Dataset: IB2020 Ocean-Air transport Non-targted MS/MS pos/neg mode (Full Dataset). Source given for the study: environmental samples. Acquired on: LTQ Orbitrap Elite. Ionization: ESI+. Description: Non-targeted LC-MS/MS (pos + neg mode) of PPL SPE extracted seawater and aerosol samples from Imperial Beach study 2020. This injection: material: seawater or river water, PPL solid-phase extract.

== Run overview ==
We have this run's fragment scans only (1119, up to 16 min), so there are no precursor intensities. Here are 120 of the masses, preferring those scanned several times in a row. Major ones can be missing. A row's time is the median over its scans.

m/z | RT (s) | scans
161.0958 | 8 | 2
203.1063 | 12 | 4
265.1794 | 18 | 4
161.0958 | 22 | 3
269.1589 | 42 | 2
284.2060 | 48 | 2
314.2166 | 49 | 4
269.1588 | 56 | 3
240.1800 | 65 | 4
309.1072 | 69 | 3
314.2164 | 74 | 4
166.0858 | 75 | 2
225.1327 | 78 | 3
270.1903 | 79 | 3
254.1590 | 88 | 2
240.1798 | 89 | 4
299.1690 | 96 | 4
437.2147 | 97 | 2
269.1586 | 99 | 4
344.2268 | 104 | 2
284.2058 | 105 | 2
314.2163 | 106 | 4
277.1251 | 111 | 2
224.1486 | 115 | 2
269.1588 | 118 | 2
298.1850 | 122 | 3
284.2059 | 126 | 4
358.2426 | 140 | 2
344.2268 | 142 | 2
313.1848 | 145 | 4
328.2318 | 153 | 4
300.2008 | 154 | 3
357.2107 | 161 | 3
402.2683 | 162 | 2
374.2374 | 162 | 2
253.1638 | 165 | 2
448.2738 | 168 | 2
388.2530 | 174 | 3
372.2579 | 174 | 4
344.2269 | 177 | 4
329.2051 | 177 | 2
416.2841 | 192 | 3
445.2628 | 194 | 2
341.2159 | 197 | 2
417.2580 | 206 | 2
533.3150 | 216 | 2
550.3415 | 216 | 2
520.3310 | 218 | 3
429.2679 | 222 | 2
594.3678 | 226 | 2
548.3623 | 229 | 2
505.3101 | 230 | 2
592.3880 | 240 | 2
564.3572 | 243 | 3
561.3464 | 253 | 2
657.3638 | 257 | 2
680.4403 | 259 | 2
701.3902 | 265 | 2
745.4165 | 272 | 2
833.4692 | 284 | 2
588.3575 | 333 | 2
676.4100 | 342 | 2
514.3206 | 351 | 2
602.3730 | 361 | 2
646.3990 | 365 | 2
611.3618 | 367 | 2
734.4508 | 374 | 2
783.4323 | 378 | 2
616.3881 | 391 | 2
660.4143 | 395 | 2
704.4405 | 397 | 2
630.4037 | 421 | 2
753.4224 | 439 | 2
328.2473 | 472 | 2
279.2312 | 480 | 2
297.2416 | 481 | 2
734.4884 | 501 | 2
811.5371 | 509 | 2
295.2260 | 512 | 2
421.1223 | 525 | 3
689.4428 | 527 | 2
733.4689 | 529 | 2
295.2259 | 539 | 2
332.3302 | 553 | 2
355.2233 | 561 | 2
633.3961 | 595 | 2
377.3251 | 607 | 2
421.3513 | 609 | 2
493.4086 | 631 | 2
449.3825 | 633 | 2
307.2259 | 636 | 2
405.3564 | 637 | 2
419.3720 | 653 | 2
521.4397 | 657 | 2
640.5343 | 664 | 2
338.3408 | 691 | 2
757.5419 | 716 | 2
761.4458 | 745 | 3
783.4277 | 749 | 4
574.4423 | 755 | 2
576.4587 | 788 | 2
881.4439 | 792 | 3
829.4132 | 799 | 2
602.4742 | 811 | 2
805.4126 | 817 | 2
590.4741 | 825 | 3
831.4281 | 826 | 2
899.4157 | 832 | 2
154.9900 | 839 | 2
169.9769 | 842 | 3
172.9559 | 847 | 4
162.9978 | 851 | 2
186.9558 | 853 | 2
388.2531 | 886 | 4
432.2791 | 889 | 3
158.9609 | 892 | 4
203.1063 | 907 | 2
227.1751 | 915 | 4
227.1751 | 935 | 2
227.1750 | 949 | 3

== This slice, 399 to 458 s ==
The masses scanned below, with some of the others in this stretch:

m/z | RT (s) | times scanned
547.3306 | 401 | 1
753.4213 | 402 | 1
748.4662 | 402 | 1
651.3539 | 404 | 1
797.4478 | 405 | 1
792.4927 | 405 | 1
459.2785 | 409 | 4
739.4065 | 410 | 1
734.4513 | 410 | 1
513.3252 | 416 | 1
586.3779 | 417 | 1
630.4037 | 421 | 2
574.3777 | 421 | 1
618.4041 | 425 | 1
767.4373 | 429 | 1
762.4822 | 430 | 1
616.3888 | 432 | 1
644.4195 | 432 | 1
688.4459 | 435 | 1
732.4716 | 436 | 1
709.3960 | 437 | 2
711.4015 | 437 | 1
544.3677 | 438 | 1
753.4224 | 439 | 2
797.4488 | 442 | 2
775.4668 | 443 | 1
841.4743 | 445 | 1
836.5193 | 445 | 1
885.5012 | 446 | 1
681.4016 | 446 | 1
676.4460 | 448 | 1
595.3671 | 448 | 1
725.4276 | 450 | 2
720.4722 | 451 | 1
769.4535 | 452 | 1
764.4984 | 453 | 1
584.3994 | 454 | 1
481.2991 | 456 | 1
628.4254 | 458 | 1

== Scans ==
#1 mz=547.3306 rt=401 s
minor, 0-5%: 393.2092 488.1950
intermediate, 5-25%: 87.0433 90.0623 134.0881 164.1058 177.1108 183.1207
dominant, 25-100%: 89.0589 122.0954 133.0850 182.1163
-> Ion formula C24H51O13+; adduct and structure open.

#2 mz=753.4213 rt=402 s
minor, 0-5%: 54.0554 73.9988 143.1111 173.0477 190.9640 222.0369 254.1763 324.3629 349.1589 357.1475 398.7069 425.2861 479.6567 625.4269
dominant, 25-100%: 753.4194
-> Ion formula C34H66NaO16+; adduct and structure open. This ion alone may not settle the call.

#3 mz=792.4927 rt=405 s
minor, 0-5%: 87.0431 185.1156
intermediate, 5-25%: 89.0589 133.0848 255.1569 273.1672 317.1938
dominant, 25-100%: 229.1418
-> Ion C36H74NO17+, likely [M+NH4]+ of C36H70O17; structure open. Confidence 0.80.
Peak formulas, by exact mass:
- 317.1938 = C16H29O6+
- 273.1672 = C14H25O5+
- 255.1569 = C14H23O4+
- 229.1418 = C12H21O4+
- 185.1156 = C10H17O3+
- 89.0589 = C4H9O2+
- 87.0431 = C4H7O2+

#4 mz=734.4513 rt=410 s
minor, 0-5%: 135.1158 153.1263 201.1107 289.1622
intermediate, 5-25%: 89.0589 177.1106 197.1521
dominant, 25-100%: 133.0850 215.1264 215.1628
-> Ion C33H68NO16+, likely [M+NH4]+ of C33H64O16; structure open. This scan alone may not settle the call. Confidence 0.81.
Peak formulas, by exact mass:
- 289.1622 = C14H25O6+
- 215.1628 = C12H23O3+
- 215.1264 = C11H19O4+
- 201.1107 = C10H17O4+
- 197.1521 = C12H21O2+
- 153.1263 = C10H17O+
- 89.0589 = C4H9O2+

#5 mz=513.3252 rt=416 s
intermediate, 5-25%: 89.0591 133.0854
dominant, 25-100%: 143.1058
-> Tentatively CCCCCC(=O)OCCOCCOCCOCCOCCOCCOCCOCCOCCO (C24H48O11, [M+H]+). Confidence 0.56.
Possible structures for C24H48O11 [M+H]+ (probability):
- CCCCCC(=O)OCCOCCOCCOCCOCCOCCOCCOCCOCCO 56%
- other 44%
Peak formulas, by exact mass:
- 143.1058 = C8H15O2+
- 89.0591 = C4H9O2+

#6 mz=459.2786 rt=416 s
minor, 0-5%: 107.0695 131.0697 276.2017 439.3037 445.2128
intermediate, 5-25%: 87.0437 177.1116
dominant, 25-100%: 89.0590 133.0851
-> [M+H]+ of C20H42O11, probably decaethylene glycol, OCCOCCOCCOCCOCCOCCOCCOCCOCCOCCO. Confidence 0.71.
Possible structures for C20H42O11 [M+H]+ (probability):
- decaethylene glycol, OCCOCCOCCOCCOCCOCCOCCOCCOCCOCCO 71%
- other 29%
Peak formulas, by exact mass:
- 89.0590 = C4H9O2+ (*CCOCCO)
- 87.0437 = C4H7O2+

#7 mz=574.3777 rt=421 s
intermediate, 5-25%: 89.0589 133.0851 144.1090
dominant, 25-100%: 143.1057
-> [M+NH4]+ of C26H52O12, probably CCCCCC(=O)OCCOCCOCCOCCOCCOCCOCCOCCOCCOCCO. Confidence 0.73.
Possible structures for C26H52O12 [M+NH4]+ (probability):
- CCCCCC(=O)OCCOCCOCCOCCOCCOCCOCCOCCOCCOCCO 73%
- other 27%
Peak formulas, by exact mass:
- 143.1057 = C8H15O2+ (*CCOC(=O)CCCCC)
- 89.0589 = C4H9O2+ (*CCOCCO)

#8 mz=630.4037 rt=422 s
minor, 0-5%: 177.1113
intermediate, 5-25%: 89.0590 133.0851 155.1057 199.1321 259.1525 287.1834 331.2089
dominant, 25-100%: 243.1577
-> Ion C29H60NO13+, likely [M+NH4]+ of C29H56O13; structure open. Confidence 0.87.
Possible structures for C29H56O13 [M+NH4]+ (probability):
- O=C(O)CCCCCCCCCC(=O)OCCOCCOCCOCCOCCOCCOCCOCCOCCO (in silico) 9%
- O=C(CCCCCCCCCC(=O)OCCOCCOCCOCCOCCO)OCCOCCOCCOCCO (in silico) 3%
- other 88%
Peak formulas, by exact mass:
- 331.2089 = C17H31O6+
- 287.1834 = C15H27O5+
- 259.1525 = C13H23O5+
- 243.1577 = C13H23O4+
- 199.1321 = C11H19O3+
- 155.1057 = C9H15O2+
- 89.0590 = C4H9O2+

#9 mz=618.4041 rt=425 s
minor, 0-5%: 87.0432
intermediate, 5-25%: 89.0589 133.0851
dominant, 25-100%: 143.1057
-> [M+NH4]+ of C28H56O13, probably CCCCCC(=O)OCCOCCOCCOCCOCCOCCOCCOCCOCCOCCOCCO. Confidence 0.72.
Possible structures for C28H56O13 [M+NH4]+ (probability):
- CCCCCC(=O)OCCOCCOCCOCCOCCOCCOCCOCCOCCOCCOCCO 72%
- CCC(C)(C)C(=O)OCCOCCOCCOCCOCCOCCOCCOCCOCCOCCOCCO 3%
- other 25%
Peak formulas, by exact mass:
- 143.1057 = C8H15O2+ (*CCOC(=O)CCCCC)
- 89.0589 = C4H9O2+ (*CCOCCO)

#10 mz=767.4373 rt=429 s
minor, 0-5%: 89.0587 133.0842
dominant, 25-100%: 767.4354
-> Ion C35H68NaO16+, likely [M+Na]+ of C35H68O16; structure open. This ion alone may not settle the call. Confidence 0.88.
Peak formulas, by exact mass:
- 767.4354 = C35H68NaO16+ (precursor)
- 89.0587 = C4H9O2+

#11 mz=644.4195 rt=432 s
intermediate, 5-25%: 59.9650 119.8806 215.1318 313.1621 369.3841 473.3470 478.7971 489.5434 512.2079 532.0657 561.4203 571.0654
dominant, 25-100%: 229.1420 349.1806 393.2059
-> Ion formula C30H62NO13+; adduct and structure open. This scan alone may not settle the call.

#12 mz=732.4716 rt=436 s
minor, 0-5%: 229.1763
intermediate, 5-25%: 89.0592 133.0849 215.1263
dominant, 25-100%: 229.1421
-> Tentative formulas, best first: C34H70NO15+, score 0.52. If right, neutral C34H66O15, [M+NH4]+. Assuming C34H70NO15+: peaks explained: 229.1421 C12H21O4+, 215.1263 C11H19O4+, 89.0592 C4H9O2+.

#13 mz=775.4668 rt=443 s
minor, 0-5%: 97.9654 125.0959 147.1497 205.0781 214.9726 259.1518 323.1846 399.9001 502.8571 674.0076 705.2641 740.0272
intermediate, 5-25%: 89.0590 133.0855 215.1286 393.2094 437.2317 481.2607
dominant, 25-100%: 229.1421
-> Tentative composition C36H71O17+. Confidence 0.64.
Possible structures for C36H70O17 [M+H]+ (probability):
- COC(=O)CCCCCCCC(=O)OCCOCCOCCOCCOCCOCCOCCOCCOCCOCCOCCOCCOCCO (in silico) 8%
- O=C(O)CCCCCCCCC(=O)OCCOCCOCCOCCOCCOCCOCCOCCOCCOCCOCCOCCOCCO (in silico) 5%
- other 87%
Peak formulas, by exact mass:
- 481.2607 = C22H41O11+
- 393.2094 = C18H33O9+
- 229.1421 = C12H21O4+
- 89.0590 = C4H9O2+

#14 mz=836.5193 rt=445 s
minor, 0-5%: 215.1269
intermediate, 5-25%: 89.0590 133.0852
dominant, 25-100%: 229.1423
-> Ion C38H78NO18+, likely [M+NH4]+ of C38H74O18; structure open. Confidence 0.80.
Possible structures for C38H74O18 [M+NH4]+ (probability):
- COC(=O)CCCCCCCC(=O)OCCOCCOCCOCCOCCOCCOCCOCCOCCOCCOCCOCCOCCOCCO (in silico) 14%
- O=C(O)CCCCCCCCC(=O)OCCOCCOCCOCCOCCOCCOCCOCCOCCOCCOCCOCCOCCOCCO (in silico) 4%
- other 82%
Peak formulas, by exact mass:
- 229.1423 = C12H21O4+
- 215.1269 = C11H19O4+
- 89.0590 = C4H9O2+

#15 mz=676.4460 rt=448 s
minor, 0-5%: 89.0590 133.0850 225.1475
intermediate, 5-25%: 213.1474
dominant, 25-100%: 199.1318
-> Ion C31H66NO14+, likely [M+NH4]+ of C31H62O14; structure open. Confidence 0.78.
Peak formulas, by exact mass:
- 225.1475 = C13H21O3+
- 213.1474 = C12H21O3+
- 199.1318 = C11H19O3+
- 89.0590 = C4H9O2+

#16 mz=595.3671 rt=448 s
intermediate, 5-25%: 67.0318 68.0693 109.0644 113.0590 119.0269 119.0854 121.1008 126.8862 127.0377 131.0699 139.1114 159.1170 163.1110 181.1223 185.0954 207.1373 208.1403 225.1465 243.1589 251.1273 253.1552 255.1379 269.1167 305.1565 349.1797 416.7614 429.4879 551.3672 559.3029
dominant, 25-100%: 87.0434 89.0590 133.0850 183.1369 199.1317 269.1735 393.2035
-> By mass alone: 163.1110 C11H15O+, 131.0699 C6H11O3+, 121.1008 C9H13+, 113.0590 C6H9O2+, 109.0644 C7H9O+, 89.0590 C4H9O2+, 87.0434 C4H7O2+. Often a marker: 89.0590 (polyethylene glycol unit); isomers are possible.

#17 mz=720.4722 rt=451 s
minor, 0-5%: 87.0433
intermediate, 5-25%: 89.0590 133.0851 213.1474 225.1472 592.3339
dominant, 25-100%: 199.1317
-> Tentative composition C33H70NO15+. Confidence 0.50.
Peak formulas, by exact mass:
- 225.1472 = C13H21O3+
- 213.1474 = C12H21O3+
- 199.1317 = C11H19O3+
- 89.0590 = C4H9O2+

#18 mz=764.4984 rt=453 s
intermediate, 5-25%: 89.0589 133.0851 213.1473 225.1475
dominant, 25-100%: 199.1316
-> Ion C35H74NO16+, likely [M+NH4]+ of C35H70O16; structure open. This scan alone may not settle the call. Confidence 0.73.
Peak formulas, by exact mass:
- 225.1475 = C13H21O3+
- 213.1473 = C12H21O3+
- 199.1316 = C11H19O3+
- 89.0589 = C4H9O2+

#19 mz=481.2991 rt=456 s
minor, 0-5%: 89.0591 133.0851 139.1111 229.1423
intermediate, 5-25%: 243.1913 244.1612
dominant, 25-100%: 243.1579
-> Tentative composition C23H45O10+. Confidence 0.81.
Peak formulas, by exact mass:
- 243.1579 = C13H23O4+
- 229.1423 = C12H21O4+
- 89.0591 = C4H9O2+

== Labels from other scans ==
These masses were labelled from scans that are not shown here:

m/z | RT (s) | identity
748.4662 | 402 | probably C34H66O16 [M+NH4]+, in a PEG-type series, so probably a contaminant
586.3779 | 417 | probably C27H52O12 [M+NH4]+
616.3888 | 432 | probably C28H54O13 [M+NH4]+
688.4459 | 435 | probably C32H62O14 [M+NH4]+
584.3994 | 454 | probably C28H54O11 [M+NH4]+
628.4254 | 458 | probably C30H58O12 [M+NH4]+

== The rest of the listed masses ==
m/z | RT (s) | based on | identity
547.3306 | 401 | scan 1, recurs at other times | probably C24H51O13+ (perhaps background, or a peak's tail)
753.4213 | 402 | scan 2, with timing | probably [M+Na]+ of the molecule that gives 748.4662 (C34H66O16), in a PEG-type series, so probably a contaminant
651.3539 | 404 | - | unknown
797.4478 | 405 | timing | probably [M+Na]+ of the molecule that gives 792.4927 (C36H70O17), in a PEG-type series, so probably a contaminant
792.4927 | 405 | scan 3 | probably C36H70O17 [M+NH4]+, in a PEG-type series, so probably a contaminant
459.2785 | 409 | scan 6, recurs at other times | likely decaethylene glycol, C20H42O11 [M+H]+, usually a lab contaminant (perhaps background, or a peak's tail)
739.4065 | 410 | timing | probably [M+Na]+ of the molecule that gives 734.4513 (C33H64O16), in a PEG-type series, so probably a contaminant
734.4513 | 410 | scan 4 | probably C33H64O16 [M+NH4]+, in a PEG-type series, so probably a contaminant
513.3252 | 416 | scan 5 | tentatively CCCCCC(=O)OCCOCCOCCOCCOCCOCCOCCOCCOCCO, C24H48O11 [M+H]+, usually a lab contaminant
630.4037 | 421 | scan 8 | probably C29H56O13 [M+NH4]+
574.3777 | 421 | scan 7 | likely CCCCCC(=O)OCCOCCOCCOCCOCCOCCOCCOCCOCCOCCO, C26H52O12 [M+NH4]+, usually a lab contaminant
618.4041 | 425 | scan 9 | likely CCCCCC(=O)OCCOCCOCCOCCOCCOCCOCCOCCOCCOCCOCCO, C28H56O13 [M+NH4]+, usually a lab contaminant
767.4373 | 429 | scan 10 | probably C35H68O16 [M+Na]+
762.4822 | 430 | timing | probably [M+NH4]+ of the molecule that gives 767.4373 (C35H68O16)
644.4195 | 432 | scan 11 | probably C30H62NO13+
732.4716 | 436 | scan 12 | unknown
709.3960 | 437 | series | likely a PEG-type polymer or detergent, in a series 44.026 Da apart in neutral mass
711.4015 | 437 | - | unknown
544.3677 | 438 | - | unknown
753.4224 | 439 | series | likely a PEG-type polymer or detergent, in a series 44.026 Da apart in neutral mass
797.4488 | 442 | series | likely a PEG-type polymer or detergent, in a series 44.026 Da apart in neutral mass
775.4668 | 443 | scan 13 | tentatively C36H71O17+
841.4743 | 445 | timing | probably [M+Na]+ of the molecule that gives 836.5193 (C38H74O18)
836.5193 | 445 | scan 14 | probably C38H74O18 [M+NH4]+
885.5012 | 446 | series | likely a PEG-type polymer or detergent, in a series 44.026 Da apart in neutral mass
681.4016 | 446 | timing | probably [M+Na]+ of the molecule that gives 676.4460 (C31H62O14)
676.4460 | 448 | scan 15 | probably C31H62O14 [M+NH4]+
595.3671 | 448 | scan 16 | unknown
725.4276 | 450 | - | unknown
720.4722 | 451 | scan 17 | tentatively C33H70NO15+
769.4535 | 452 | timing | probably [M+Na]+ of the molecule that gives 764.4984 (C35H70O16)
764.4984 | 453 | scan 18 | probably C35H70O16 [M+NH4]+
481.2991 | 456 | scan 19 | tentatively C23H45O10+

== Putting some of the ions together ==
- At 402 s, 2 masses probably come from one molecule, C34H66O16, in a PEG-type series, so probably a contaminant: 748.4662 [M+NH4]+ and 753.4213 [M+Na]+.
- At 405 s, 2 masses probably come from one molecule, C36H70O17, in a PEG-type series, so probably a contaminant: 792.4927 [M+NH4]+ and 797.4478 [M+Na]+.
- At 410 s, 2 masses probably come from one molecule, C33H64O16, in a PEG-type series, so probably a contaminant: 734.4513 [M+NH4]+ and 739.4065 [M+Na]+.
- At 429 s, 2 masses probably come from one molecule, C35H68O16: 767.4373 [M+Na]+ and 762.4822 [M+NH4]+.
- At 445 s, 2 masses probably come from one molecule, C38H74O18: 836.5193 [M+NH4]+ and 841.4743 [M+Na]+.
- At 448 s, 2 masses probably come from one molecule, C31H62O14: 676.4460 [M+NH4]+ and 681.4016 [M+Na]+.
- At 453 s, 2 masses probably come from one molecule, C35H70O16: 764.4984 [M+NH4]+ and 769.4535 [M+Na]+.